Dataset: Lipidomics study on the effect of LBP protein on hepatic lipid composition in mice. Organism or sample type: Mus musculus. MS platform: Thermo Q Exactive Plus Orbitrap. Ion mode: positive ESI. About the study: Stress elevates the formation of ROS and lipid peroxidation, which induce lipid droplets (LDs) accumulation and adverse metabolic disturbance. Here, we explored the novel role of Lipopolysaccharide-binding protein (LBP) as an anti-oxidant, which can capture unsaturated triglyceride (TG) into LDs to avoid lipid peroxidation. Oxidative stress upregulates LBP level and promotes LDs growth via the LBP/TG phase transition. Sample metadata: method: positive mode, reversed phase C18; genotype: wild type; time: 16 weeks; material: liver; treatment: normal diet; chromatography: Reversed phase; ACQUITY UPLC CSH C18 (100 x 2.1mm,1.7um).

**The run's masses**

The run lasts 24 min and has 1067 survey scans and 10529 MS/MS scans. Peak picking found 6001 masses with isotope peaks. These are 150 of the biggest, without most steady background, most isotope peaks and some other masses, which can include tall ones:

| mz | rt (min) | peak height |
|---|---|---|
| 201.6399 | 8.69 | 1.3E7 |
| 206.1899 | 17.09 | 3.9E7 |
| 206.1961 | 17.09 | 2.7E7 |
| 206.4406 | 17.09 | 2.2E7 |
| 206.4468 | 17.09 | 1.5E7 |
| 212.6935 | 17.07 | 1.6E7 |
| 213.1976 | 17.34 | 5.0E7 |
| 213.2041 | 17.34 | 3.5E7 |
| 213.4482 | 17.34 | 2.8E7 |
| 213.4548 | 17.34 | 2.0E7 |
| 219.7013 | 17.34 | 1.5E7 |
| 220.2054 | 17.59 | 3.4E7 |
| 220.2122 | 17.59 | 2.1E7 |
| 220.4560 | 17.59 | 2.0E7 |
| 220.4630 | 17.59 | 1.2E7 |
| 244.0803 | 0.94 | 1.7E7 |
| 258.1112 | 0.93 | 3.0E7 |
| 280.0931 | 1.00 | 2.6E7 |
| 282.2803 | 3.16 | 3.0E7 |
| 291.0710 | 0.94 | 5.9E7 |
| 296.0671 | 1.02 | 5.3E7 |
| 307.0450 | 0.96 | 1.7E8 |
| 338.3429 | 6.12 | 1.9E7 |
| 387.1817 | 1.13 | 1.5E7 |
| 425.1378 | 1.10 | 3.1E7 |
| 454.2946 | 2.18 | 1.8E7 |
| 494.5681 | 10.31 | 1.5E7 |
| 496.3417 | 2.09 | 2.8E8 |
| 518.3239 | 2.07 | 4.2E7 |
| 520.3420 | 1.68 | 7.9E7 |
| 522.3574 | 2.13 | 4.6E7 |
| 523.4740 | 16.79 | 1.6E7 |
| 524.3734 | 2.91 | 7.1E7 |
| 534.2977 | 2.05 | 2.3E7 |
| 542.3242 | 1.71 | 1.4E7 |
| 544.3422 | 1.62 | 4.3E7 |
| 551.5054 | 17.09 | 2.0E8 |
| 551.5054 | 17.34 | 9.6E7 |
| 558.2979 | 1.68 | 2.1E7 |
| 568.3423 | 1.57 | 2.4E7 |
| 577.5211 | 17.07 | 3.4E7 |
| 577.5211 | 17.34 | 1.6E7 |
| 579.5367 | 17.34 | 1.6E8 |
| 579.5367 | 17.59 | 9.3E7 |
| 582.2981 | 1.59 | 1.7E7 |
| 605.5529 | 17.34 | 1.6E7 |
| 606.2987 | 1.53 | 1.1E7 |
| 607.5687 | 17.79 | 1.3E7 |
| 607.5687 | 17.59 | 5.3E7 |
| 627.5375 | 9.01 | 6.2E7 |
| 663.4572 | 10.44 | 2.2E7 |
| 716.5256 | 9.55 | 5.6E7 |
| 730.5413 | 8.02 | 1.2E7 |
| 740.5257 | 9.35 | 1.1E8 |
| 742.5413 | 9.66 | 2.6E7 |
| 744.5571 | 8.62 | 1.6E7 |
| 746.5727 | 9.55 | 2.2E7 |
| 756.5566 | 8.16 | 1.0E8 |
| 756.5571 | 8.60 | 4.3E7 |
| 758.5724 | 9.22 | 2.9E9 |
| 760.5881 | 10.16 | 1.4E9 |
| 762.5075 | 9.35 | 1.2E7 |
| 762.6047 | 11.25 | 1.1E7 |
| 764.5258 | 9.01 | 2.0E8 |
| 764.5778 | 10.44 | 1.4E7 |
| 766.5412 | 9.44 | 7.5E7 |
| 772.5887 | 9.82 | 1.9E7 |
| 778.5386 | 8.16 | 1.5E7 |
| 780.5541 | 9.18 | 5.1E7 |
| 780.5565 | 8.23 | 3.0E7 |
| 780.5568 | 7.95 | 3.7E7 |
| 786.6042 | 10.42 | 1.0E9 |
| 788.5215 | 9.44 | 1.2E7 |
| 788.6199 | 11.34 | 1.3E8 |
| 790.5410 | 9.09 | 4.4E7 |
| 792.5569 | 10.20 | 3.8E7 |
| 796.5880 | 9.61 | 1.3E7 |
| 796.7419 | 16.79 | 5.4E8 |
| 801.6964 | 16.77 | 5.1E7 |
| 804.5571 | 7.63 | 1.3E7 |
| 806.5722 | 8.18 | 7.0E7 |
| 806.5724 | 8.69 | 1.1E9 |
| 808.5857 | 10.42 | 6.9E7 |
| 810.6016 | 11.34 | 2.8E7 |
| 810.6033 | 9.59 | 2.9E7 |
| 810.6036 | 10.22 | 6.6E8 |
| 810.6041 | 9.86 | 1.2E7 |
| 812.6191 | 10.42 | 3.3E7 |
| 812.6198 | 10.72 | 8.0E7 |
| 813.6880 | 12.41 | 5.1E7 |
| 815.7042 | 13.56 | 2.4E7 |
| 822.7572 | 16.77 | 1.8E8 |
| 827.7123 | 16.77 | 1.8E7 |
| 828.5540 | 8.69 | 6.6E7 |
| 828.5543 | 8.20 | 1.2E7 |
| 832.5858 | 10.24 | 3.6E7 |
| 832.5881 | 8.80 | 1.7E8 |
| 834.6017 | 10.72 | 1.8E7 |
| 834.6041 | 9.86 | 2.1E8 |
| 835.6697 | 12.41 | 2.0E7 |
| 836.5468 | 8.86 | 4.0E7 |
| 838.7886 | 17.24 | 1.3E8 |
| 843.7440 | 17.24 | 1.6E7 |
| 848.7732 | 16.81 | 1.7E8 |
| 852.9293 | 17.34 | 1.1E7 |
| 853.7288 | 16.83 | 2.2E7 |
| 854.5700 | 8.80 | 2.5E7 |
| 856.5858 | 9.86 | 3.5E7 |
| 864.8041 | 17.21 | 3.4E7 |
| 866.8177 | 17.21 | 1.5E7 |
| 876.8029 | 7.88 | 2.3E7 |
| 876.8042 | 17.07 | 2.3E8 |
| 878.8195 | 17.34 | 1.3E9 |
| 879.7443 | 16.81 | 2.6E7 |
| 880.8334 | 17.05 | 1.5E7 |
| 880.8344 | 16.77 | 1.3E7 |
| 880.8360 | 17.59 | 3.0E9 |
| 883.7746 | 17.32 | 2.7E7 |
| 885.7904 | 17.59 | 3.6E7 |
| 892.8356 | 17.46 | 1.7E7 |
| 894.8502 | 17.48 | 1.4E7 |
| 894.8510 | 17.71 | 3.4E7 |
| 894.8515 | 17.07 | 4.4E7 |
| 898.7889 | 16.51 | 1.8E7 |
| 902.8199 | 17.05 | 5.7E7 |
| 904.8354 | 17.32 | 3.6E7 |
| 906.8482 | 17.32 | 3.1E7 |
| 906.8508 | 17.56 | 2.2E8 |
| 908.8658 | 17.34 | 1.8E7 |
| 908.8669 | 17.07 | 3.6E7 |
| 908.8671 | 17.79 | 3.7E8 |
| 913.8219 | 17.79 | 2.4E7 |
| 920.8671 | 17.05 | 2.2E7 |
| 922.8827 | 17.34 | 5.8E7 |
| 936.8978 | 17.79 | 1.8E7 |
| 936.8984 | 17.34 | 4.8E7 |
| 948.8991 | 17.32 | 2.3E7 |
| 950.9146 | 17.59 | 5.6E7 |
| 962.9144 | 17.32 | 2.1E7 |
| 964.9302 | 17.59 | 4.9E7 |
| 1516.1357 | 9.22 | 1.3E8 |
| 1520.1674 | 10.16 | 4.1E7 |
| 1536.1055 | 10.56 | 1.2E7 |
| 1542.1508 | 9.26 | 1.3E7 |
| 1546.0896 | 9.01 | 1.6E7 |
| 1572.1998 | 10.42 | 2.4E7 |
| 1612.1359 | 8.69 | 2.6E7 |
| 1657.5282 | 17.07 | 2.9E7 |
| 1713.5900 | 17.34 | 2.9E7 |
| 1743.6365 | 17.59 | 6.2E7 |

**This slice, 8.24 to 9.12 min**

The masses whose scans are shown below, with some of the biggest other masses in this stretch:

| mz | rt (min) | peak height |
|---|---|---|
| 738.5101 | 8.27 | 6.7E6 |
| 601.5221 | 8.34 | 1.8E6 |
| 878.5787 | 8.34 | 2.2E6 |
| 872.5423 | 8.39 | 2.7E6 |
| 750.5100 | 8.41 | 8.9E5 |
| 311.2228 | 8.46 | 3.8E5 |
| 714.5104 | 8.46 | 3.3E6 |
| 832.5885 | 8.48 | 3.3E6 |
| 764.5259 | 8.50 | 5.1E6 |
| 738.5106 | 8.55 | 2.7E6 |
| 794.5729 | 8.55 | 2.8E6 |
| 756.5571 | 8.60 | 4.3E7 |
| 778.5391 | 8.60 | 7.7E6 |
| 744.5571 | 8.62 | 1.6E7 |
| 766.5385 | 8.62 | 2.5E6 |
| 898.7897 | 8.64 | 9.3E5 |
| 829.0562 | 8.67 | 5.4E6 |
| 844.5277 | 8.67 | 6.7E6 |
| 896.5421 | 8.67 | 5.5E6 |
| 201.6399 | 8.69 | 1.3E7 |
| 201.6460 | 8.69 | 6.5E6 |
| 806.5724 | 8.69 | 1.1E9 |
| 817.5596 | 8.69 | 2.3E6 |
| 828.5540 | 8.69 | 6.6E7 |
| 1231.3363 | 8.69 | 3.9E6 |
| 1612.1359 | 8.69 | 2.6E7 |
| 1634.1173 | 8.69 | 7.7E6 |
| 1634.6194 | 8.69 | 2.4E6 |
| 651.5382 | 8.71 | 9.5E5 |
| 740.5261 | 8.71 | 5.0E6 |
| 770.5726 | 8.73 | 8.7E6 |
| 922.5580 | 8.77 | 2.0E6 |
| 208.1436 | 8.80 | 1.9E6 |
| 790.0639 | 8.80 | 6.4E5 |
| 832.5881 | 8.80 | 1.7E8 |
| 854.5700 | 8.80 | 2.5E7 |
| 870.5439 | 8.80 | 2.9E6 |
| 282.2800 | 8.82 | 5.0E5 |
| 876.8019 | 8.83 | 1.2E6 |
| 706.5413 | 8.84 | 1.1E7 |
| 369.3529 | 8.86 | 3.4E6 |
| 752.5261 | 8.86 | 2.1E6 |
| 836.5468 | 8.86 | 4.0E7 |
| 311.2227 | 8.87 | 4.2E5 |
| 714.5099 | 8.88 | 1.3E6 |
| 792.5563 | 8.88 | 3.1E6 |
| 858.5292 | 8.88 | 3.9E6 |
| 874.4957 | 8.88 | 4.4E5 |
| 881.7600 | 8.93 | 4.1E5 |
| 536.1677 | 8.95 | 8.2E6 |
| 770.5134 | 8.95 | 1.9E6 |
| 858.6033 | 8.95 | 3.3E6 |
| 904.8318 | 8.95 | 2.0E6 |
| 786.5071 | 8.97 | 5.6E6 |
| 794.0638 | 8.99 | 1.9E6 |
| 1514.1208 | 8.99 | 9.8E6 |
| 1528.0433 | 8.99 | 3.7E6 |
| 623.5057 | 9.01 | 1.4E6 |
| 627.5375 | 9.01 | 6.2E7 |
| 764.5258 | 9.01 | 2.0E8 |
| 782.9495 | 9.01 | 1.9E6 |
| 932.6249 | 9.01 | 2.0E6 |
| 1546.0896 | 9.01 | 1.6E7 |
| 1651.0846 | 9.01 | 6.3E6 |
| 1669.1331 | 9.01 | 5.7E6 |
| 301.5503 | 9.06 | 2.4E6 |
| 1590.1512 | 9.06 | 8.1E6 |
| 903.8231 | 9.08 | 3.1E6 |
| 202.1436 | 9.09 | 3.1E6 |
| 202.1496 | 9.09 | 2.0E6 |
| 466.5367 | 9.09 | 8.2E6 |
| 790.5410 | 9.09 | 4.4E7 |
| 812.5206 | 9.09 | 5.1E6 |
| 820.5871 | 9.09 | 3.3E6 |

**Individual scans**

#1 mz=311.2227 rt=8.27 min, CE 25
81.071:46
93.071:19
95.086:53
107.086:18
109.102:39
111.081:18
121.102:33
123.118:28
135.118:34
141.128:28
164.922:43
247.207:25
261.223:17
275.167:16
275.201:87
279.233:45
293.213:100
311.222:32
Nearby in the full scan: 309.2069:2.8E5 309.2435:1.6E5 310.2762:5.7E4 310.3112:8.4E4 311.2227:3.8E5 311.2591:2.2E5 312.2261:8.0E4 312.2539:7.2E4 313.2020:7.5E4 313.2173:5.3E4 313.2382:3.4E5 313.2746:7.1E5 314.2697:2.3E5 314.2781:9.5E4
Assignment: Composition C18H31O4+; not identified further. Estimated probability 1.00.
Peak assignments: 81.071 C6H9+; 93.071 C7H9+; 95.086 C7H11+; 107.086 C8H11+; 109.102 C8H13+; 111.081 C7H11O+; 121.102 C9H13+; 123.118 C9H15+; 135.118 C10H15+; 141.128 C9H17O+; 247.207 C17H27O+ (loss of CH2O2 + H2O); 293.213 C18H29O3+ (loss of H2O); 311.222 C18H31O4+ precursor

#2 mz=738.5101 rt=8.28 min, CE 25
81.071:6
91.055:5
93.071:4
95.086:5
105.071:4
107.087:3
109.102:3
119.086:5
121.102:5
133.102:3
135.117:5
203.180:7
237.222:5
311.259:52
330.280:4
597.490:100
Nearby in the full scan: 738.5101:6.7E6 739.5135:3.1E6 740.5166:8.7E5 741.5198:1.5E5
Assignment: phosphatidylethanolamine; PE 36:5; C41H72NO8P; [M+H]+.
Peak assignments: 81.071 C6H9+; 91.055 C7H7+; 95.086 C7H11+; 119.086 C9H11+; 121.102 C9H13+; 135.117 C10H15+; 203.180 C15H23+

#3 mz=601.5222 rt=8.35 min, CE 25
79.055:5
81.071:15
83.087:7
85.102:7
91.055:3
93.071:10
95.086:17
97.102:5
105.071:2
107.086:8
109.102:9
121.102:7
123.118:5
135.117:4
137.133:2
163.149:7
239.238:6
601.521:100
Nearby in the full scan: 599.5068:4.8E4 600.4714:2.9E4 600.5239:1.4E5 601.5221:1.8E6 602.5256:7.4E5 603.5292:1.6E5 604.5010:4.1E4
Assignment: C39H69O4+; most likely C39H70O5 as [M+H-H2O]+. No structure assigned. Estimated probability 0.93.
Peak assignments: 79.055 C6H7+; 81.071 C6H9+; 83.087 C6H11+; 85.102 C6H13+; 91.055 C7H7+; 93.071 C7H9+; 95.086 C7H11+; 97.102 C7H13+; 105.071 C8H9+; 107.086 C8H11+; 109.102 C8H13+; 121.102 C9H13+; 123.118 C9H15+; 135.117 C10H15+; 137.133 C10H17+; 163.149 C12H19+; 601.521 C39H69O4+ precursor

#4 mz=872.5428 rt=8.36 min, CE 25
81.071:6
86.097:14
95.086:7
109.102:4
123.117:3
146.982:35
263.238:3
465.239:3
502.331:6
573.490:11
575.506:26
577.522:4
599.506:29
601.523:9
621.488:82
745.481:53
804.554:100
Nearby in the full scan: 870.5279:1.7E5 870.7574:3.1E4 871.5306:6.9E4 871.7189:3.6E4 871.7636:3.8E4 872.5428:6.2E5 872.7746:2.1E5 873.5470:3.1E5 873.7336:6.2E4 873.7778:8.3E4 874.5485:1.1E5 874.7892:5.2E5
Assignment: Low-mass fragments fit 95.086 C7H11+, 86.097 C5H12N+, 81.071 C6H9+.

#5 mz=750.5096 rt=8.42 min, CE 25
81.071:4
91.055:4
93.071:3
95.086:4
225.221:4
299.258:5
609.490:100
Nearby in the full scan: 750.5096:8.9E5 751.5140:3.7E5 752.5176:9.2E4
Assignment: phosphatidylethanolamine; PE 37:6; C42H72NO8P; [M+H]+.
Peak assignments: 91.055 C7H7+; 95.086 C7H11+

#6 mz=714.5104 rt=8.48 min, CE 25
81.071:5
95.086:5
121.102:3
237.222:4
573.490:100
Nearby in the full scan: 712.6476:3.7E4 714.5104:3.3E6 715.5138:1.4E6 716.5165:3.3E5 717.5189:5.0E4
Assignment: Lipid: PE 34:3 (C39H72NO8P, [M+H]+).
Peak assignments: 81.071 C6H9+; 95.086 C7H11+

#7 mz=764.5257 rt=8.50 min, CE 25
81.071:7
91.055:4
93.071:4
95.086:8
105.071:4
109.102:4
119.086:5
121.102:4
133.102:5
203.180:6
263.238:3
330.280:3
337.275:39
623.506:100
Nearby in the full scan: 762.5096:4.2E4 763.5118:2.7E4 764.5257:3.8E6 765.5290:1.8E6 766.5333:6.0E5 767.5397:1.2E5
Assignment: Fragments are those of a phosphatidylethanolamine. Mass fits PE 38:6, C43H74NO8P, as [M+H]+.
Peak assignments: 81.071 C6H9+; 91.055 C7H7+; 95.086 C7H11+; 119.086 C9H11+; 133.102 C10H13+; 203.180 C15H23+

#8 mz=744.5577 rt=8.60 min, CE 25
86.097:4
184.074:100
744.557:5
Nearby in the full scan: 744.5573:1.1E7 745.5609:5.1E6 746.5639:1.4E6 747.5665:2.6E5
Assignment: C41H79NO8P+; most likely C41H78NO8P as [M+H]+. No structure assigned. Estimated probability 1.00.
Peak assignments: 184.074 C5H15NO4P+; 744.557 C41H79NO8P+ precursor

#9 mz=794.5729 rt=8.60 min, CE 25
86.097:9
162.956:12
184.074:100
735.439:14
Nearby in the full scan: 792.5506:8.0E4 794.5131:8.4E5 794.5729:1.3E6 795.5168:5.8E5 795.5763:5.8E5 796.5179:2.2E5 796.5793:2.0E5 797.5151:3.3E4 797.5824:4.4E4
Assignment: Composition C45H81NO8P+; not identified further. Estimated probability 1.00. Class: Glycerophospholipids.
Peak assignments: 86.097 C5H12N+; 184.074 C5H15NO4P+

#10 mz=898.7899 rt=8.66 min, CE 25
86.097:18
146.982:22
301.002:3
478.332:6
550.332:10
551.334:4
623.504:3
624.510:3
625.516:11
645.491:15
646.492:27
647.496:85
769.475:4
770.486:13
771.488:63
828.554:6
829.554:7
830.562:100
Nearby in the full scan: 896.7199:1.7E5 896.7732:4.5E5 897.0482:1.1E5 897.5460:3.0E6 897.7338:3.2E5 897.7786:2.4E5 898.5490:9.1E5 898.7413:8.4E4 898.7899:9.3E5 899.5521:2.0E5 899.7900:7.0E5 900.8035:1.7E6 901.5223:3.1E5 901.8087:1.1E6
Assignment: Tentative composition C55H105NNaO6+. This ion alone may not settle the call. Some main peaks are unassigned, so the spectrum may be mixed. The spectrum may be mixed.

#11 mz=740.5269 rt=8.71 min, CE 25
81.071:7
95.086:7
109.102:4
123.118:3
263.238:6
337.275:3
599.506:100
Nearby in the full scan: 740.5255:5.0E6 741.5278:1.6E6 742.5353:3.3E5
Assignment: PE 36:4, C41H74NO8P, [M+H]+; phosphatidylethanolamine by its class-specific fragments.
Peak assignments: 81.071 C6H9+; 95.086 C7H11+

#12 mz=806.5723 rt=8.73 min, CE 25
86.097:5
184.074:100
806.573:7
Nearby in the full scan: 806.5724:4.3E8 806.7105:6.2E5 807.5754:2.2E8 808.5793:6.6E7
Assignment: Lipid PC 38:6 (C46H80NO8P, [M+H]+); chains and positions are not fixed. Estimated probability 0.97.
Peak assignments: 86.097 C5H12N+; 184.074 C5H15NO4P+; 806.573 C46H81NO8P+ precursor

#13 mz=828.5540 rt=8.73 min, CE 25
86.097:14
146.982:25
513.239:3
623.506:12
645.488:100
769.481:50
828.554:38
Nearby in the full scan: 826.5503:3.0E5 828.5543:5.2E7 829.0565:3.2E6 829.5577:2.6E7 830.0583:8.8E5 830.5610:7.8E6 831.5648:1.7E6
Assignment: Appears at about the same time as scan 12, and together they fit one molecule, C46H80NO8P, as [M+H]+ there and [M+Na]+ here. The ion is then C46H80NNaO8P+.
Peak assignments: 86.097 C5H12N+; 146.982 C2H5NaO4P+; 645.488 C34H71NaO7P+; 828.554 C46H80NNaO8P+ precursor

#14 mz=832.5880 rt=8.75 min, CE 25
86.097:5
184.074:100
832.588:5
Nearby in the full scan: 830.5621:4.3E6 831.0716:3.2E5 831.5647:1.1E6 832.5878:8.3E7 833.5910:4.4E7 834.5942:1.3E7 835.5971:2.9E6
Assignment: C48H83NO8P+; most likely C48H82NO8P as [M+H]+. No structure assigned. Estimated probability 0.99.
Peak assignments: 86.097 C5H12N+; 184.074 C5H15NO4P+; 832.588 C48H83NO8P+ precursor

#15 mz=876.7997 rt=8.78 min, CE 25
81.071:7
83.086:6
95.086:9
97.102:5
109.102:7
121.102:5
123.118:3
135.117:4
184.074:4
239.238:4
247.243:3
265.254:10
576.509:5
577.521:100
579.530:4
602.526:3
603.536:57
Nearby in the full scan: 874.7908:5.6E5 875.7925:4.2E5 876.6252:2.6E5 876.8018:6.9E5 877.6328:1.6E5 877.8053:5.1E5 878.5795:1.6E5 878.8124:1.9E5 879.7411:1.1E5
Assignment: Low-mass fragments fit 109.102 C8H13+, 97.102 C7H13+, 95.086 C7H11+, 83.086 C6H11+, 81.071 C6H9+.

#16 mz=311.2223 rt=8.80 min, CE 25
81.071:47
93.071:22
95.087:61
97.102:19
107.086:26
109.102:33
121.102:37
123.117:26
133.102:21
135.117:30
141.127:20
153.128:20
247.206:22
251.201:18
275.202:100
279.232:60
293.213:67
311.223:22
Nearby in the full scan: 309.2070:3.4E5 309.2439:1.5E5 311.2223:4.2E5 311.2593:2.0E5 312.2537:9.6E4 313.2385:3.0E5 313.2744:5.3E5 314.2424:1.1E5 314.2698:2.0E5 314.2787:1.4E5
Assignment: Composition C18H31O4+; not identified further. Estimated probability 1.00.
Peak assignments: 81.071 C6H9+; 93.071 C7H9+; 95.087 C7H11+; 97.102 C7H13+; 107.086 C8H11+; 109.102 C8H13+; 121.102 C9H13+; 123.117 C9H15+; 133.102 C10H13+; 135.117 C10H15+; 153.128 C10H17O+; 275.202 C18H27O2+ (loss of 2 H2O); 293.213 C18H29O3+ (loss of H2O); 311.223 C18H31O4+ precursor

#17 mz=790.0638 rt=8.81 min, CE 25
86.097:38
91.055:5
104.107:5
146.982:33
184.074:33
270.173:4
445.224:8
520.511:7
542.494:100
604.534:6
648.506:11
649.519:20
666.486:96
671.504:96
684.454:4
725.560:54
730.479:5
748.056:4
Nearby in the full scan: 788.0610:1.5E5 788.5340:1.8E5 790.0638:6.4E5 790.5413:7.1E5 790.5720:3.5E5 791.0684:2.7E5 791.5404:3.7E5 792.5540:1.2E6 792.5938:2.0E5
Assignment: Low-mass fragments fit 91.055 C7H7+, 86.097 C5H12N+. The spectrum may be mixed.

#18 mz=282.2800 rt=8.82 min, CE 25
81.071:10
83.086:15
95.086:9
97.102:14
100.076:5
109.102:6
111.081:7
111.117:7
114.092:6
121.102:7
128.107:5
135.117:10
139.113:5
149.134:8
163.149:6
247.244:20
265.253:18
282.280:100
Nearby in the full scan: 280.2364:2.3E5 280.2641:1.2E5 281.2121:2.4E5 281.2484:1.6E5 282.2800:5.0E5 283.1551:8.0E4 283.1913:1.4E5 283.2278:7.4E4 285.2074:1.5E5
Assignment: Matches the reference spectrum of FA 18:1 amide: C18H35NO, ion [M+H]+. The chain is known only by its carbons and double bonds.
Peak assignments: 81.071 C6H9+; 83.086 C6H11+; 95.086 C7H11+; 97.102 C7H13+; 100.076 C5H10NO+; 109.102 C8H13+; 111.081 C7H11O+; 111.117 C8H15+; 114.092 C6H12NO+; 121.102 C9H13+; 128.107 C7H14NO+; 135.117 C10H15+; 139.113 C9H15O+; 149.134 C11H17+; 247.244 C18H31+ (loss of H2O + NH3); 282.280 C18H36NO+ precursor

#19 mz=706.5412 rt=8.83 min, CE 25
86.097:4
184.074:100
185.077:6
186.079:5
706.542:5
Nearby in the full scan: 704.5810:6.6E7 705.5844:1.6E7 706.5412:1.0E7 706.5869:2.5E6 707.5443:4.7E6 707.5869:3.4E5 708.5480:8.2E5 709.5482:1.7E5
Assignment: Level 3: PC 30:0 | C38H76NO8P | [M+H]+.
Peak assignments: 184.074 C5H15NO4P+; 706.542 C38H77NO8P+ precursor

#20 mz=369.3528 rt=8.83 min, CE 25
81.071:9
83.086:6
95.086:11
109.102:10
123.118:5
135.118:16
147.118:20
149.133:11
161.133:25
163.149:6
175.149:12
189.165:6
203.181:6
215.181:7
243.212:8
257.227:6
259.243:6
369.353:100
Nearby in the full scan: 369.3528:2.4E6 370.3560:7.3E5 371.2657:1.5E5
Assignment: [M+H-H2O]+ of C27H46O; a weak lead is Cholesterol, CC(C)CCCC(C)C1CCC2C3CC=C4CC(O)CCC4(C)C3CCC12C or something close to it. Estimated probability 0.61.
Chance of each structure for C27H46O [M+H-H2O]+: Cholesterol, CC(C)CCCC(C)C1CCC2C3CC=C4CC(O)CCC4(C)C3CCC12C, p=0.31; none of these, p=0.69
Peak assignments: 81.071 C6H9+; 83.086 C6H11+; 95.086 C7H11+; 109.102 C8H13+; 123.118 C9H15+; 135.118 C10H15+; 147.118 C11H15+; 149.133 C11H17+; 161.133 C12H17+; 163.149 C12H19+; 175.149 C13H19+; 189.165 C14H21+; 203.181 C15H23+; 215.181 C16H23+; 243.212 C18H27+; 369.353 C27H45+ precursor

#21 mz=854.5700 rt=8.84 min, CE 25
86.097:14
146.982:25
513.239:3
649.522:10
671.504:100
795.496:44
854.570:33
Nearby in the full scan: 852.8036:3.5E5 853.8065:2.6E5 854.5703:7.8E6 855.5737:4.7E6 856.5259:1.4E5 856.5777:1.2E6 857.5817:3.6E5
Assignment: Elutes with scan 14, and the two masses fit one molecule, C48H82NO8P, as [M+H]+ there and [M+Na]+ here. That would make the ion C48H82NNaO8P+.
Peak assignments: 86.097 C5H12N+; 146.982 C2H5NaO4P+; 671.504 C36H73NaO7P+; 854.570 C48H82NNaO8P+ precursor

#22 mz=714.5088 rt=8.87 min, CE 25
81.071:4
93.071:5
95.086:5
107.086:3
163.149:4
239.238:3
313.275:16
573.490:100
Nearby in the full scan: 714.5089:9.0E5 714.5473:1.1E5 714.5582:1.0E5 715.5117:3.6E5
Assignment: [M+H]+ of PE 34:3, C39H72NO8P (rule-based lipid annotation).
Peak assignments: 93.071 C7H9+; 95.086 C7H11+; 163.149 C12H19+

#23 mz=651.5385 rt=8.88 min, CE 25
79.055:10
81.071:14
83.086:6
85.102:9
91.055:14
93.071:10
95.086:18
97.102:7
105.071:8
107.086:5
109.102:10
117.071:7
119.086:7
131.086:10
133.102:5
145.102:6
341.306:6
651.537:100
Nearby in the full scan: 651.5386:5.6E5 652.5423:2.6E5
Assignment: C43H71O4+; most likely C43H72O5 as [M+H-H2O]+. No structure assigned. Estimated probability 0.93.
Peak assignments: 79.055 C6H7+; 81.071 C6H9+; 83.086 C6H11+; 85.102 C6H13+; 91.055 C7H7+; 93.071 C7H9+; 95.086 C7H11+; 97.102 C7H13+; 105.071 C8H9+; 107.086 C8H11+; 109.102 C8H13+; 117.071 C9H9+; 119.086 C9H11+; 131.086 C10H11+; 133.102 C10H13+; 145.102 C11H13+; 651.537 C43H71O4+ precursor

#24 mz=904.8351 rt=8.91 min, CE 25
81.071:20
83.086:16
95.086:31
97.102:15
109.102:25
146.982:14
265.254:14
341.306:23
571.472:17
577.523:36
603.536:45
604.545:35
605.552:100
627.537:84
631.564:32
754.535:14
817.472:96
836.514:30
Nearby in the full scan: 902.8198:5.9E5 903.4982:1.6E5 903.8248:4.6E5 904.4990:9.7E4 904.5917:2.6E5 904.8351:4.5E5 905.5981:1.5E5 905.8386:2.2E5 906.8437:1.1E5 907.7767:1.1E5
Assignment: triacylglycerol; TG 54:2; C57H106O6; [M+NH4]+.
Peak assignments: 81.071 C6H9+; 83.086 C6H11+; 95.086 C7H11+; 97.102 C7H13+; 109.102 C8H13+; 577.523 C37H69O4+

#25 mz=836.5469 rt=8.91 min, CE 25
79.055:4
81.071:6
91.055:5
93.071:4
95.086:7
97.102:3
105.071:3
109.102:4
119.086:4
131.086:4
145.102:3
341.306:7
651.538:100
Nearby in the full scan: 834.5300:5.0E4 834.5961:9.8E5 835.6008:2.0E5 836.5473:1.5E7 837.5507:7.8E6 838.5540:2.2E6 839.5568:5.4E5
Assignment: [M+H]+ of PS 40:6, C46H78NO10P (rule-based lipid annotation).
Peak assignments: 81.071 C6H9+; 91.055 C7H7+; 93.071 C7H9+; 95.086 C7H11+; 131.086 C10H11+

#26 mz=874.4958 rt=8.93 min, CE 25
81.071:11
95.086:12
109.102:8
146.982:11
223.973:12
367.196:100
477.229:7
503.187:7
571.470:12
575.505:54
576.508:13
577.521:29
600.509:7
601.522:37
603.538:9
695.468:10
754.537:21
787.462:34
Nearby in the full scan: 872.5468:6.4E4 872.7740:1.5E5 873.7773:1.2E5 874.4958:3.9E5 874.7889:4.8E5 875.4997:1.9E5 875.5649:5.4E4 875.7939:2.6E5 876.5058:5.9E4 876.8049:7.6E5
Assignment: Low-mass fragments fit 109.102 C8H13+, 95.086 C7H11+, 81.071 C6H9+. The spectrum may be mixed.

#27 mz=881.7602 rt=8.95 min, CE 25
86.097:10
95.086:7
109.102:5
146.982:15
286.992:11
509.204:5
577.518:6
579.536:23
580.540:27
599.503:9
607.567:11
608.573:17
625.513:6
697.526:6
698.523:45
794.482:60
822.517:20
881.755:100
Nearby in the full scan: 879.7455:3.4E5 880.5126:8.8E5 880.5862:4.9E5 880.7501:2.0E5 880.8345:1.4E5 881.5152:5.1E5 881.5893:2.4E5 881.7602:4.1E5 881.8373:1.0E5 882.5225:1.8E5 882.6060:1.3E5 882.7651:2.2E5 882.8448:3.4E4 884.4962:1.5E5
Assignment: Low-mass fragments fit 109.102 C8H13+, 95.086 C7H11+, 86.097 C5H12N+. The spectrum may be mixed.

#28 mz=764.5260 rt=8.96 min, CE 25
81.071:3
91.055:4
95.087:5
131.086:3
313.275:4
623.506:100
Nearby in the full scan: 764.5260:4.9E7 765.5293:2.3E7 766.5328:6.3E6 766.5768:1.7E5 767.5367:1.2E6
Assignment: phosphatidylethanolamine; PE 38:6; C43H74NO8P; [M+H]+. Only the total of carbons and double bonds is known.
Peak assignments: 95.087 C7H11+

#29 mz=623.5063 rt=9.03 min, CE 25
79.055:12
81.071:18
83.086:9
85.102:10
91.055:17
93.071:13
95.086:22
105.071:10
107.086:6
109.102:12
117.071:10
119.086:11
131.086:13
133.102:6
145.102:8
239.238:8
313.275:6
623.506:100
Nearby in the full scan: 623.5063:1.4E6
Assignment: C41H67O4+; most likely C41H68O5 as [M+H-H2O]+. No structure assigned. Estimated probability 0.95.
Peak assignments: 79.055 C6H7+; 81.071 C6H9+; 83.086 C6H11+; 85.102 C6H13+; 91.055 C7H7+; 93.071 C7H9+; 95.086 C7H11+; 105.071 C8H9+; 107.086 C8H11+; 109.102 C8H13+; 117.071 C9H9+; 119.086 C9H11+; 131.086 C10H11+; 133.102 C10H13+; 145.102 C11H13+; 623.506 C41H67O4+ precursor

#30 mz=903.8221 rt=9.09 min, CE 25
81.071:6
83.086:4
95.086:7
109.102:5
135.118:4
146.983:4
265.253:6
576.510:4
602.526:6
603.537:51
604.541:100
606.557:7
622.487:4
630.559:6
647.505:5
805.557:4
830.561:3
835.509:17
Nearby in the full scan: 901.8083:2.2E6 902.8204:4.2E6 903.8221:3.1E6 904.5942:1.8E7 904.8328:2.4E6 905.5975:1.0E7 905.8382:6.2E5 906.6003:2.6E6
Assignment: Composition C57H108NO6+; not identified further. What was isolated is the M+1 isotope of that ion.

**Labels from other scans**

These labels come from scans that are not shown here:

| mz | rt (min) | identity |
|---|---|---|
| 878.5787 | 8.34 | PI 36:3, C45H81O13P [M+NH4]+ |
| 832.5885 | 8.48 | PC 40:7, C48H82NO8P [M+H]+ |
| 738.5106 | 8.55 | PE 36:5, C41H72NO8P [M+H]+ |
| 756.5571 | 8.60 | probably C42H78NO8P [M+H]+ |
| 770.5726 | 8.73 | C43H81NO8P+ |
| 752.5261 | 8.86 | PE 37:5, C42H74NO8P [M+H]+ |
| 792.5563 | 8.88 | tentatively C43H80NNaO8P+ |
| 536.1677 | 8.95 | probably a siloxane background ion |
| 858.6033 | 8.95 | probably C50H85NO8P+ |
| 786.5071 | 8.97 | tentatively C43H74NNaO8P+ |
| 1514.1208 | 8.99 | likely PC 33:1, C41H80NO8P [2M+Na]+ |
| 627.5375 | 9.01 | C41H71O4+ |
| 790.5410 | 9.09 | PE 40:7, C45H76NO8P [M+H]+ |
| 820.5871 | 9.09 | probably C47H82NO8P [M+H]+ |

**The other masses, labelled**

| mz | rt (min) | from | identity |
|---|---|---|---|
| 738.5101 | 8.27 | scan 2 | PE 36:5, C41H72NO8P [M+H]+ |
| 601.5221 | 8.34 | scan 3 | probably C39H70O5 [M+H-H2O]+ |
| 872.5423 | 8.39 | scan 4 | not assigned |
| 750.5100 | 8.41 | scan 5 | PE 37:6, C42H72NO8P [M+H]+ |
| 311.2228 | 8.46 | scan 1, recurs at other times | C18H31O4+ (perhaps background, or a peak's tail) |
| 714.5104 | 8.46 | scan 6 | PE 34:3, C39H72NO8P [M+H]+ |
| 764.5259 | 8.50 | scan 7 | PE 38:6, C43H74NO8P [M+H]+ |
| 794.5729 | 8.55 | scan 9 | C45H81NO8P+ |
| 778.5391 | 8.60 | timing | probably [M+Na]+ of the molecule that gives 756.5571 (C42H78NO8P) |
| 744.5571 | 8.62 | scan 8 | probably C41H78NO8P [M+H]+ |
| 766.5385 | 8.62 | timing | probably [M+Na]+ of the molecule that gives 744.5571 (C41H78NO8P) |
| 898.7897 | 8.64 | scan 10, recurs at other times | tentatively C55H105NNaO6+ (the spectrum may be mixed) (perhaps background, or a peak's tail) |
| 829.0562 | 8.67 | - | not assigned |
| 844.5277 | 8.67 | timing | probably [M+K]+ of the molecule that gives 806.5724 (PC 38:6) |
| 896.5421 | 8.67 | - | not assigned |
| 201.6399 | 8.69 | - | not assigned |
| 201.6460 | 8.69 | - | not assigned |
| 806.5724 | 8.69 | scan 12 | PC 38:6, C46H80NO8P [M+H]+ |
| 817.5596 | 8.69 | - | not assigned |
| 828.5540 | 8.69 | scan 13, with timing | probably [M+Na]+ of the molecule that gives 806.5724 (PC 38:6) |
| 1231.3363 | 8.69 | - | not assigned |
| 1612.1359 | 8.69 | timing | probably [2M+H]+ of the molecule that gives 806.5724 (PC 38:6) |
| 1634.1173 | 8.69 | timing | probably [2M+Na]+ of the molecule that gives 806.5724 (PC 38:6) |
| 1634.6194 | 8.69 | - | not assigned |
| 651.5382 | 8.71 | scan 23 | probably C43H72O5 [M+H-H2O]+ |
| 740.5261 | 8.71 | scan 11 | PE 36:4, C41H74NO8P [M+H]+ |
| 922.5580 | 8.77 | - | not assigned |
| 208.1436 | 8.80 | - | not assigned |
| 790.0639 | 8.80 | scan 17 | not assigned |
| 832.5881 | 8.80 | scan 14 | probably C48H82NO8P [M+H]+ |
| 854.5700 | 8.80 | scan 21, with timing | probably [M+Na]+ of the molecule that gives 832.5881 (C48H82NO8P) |
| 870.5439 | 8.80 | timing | probably [M+K]+ of the molecule that gives 832.5881 (C48H82NO8P) |
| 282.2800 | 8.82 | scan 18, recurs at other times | putatively FA 18:1 amide, C18H35NO [M+H]+, usually a lab contaminant (perhaps background, or a peak's tail) |
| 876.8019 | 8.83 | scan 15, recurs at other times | not assigned (perhaps background, or a peak's tail) |
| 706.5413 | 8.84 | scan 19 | PC 30:0, C38H76NO8P [M+H]+ |
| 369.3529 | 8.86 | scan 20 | tentatively Cholesterol or an isomer, C27H46O [M+H-H2O]+ |
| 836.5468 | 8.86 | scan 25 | PS 40:6, C46H78NO10P [M+H]+ |
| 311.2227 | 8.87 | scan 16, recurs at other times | C18H31O4+ (perhaps background, or a peak's tail) |
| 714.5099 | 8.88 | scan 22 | PE 34:3, C39H72NO8P [M+H]+ |
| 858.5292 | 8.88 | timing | probably [M+Na]+ of the molecule that gives 836.5468 (PS 40:6) |
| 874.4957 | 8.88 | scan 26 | not assigned |
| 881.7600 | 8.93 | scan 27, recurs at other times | not assigned (perhaps background, or a peak's tail) |
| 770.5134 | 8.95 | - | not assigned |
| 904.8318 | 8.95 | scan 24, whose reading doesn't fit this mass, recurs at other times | not assigned (perhaps background, or a peak's tail) |
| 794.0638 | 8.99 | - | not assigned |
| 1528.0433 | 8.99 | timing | probably [2M+H]+ of the molecule that gives 764.5258 (PE 38:6) |
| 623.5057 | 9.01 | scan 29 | probably C41H68O5 [M+H-H2O]+ |
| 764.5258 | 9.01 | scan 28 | PE 38:6, C43H74NO8P [M+H]+ |
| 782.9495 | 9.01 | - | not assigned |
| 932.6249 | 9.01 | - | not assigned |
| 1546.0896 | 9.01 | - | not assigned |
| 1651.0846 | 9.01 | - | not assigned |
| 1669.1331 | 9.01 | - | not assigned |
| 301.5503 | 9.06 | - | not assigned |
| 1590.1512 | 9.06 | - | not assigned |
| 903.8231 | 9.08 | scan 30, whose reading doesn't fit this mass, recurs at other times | not assigned (perhaps background, or a peak's tail) |
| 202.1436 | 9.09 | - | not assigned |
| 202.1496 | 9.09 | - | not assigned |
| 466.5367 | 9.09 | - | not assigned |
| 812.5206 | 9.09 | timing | probably [M+Na]+ of the molecule that gives 790.5410 (PE 40:7) |

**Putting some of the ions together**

- At 8.60 min, 2 masses probably come from one molecule, C42H78NO8P: 756.5571 [M+H]+ and 778.5391 [M+Na]+.
- At 8.62 min, 2 masses probably come from one molecule, C41H78NO8P: 744.5571 [M+H]+ and 766.5385 [M+Na]+.
- At 8.69 min, 5 masses probably come from one molecule, PC 38:6 (C46H80NO8P): 806.5724 [M+H]+, 828.5540 [M+Na]+, 844.5277 [M+K]+, 1612.1359 [2M+H]+ and 1634.1173 [2M+Na]+.
- At 8.80 min, 3 masses probably come from one molecule, C48H82NO8P: 832.5881 [M+H]+, 854.5700 [M+Na]+ and 870.5439 [M+K]+.
- At 8.86 min, 2 masses probably come from one molecule, PS 40:6 (C46H78NO10P): 836.5468 [M+H]+ and 858.5292 [M+Na]+.
- At 9.01 min, 2 masses probably come from one molecule, PE 38:6 (C43H74NO8P): 764.5258 [M+H]+ and 1528.0433 [2M+H]+.
- At 9.09 min, 2 masses probably come from one molecule, PE 40:7 (C45H76NO8P): 790.5410 [M+H]+ and 812.5206 [M+Na]+.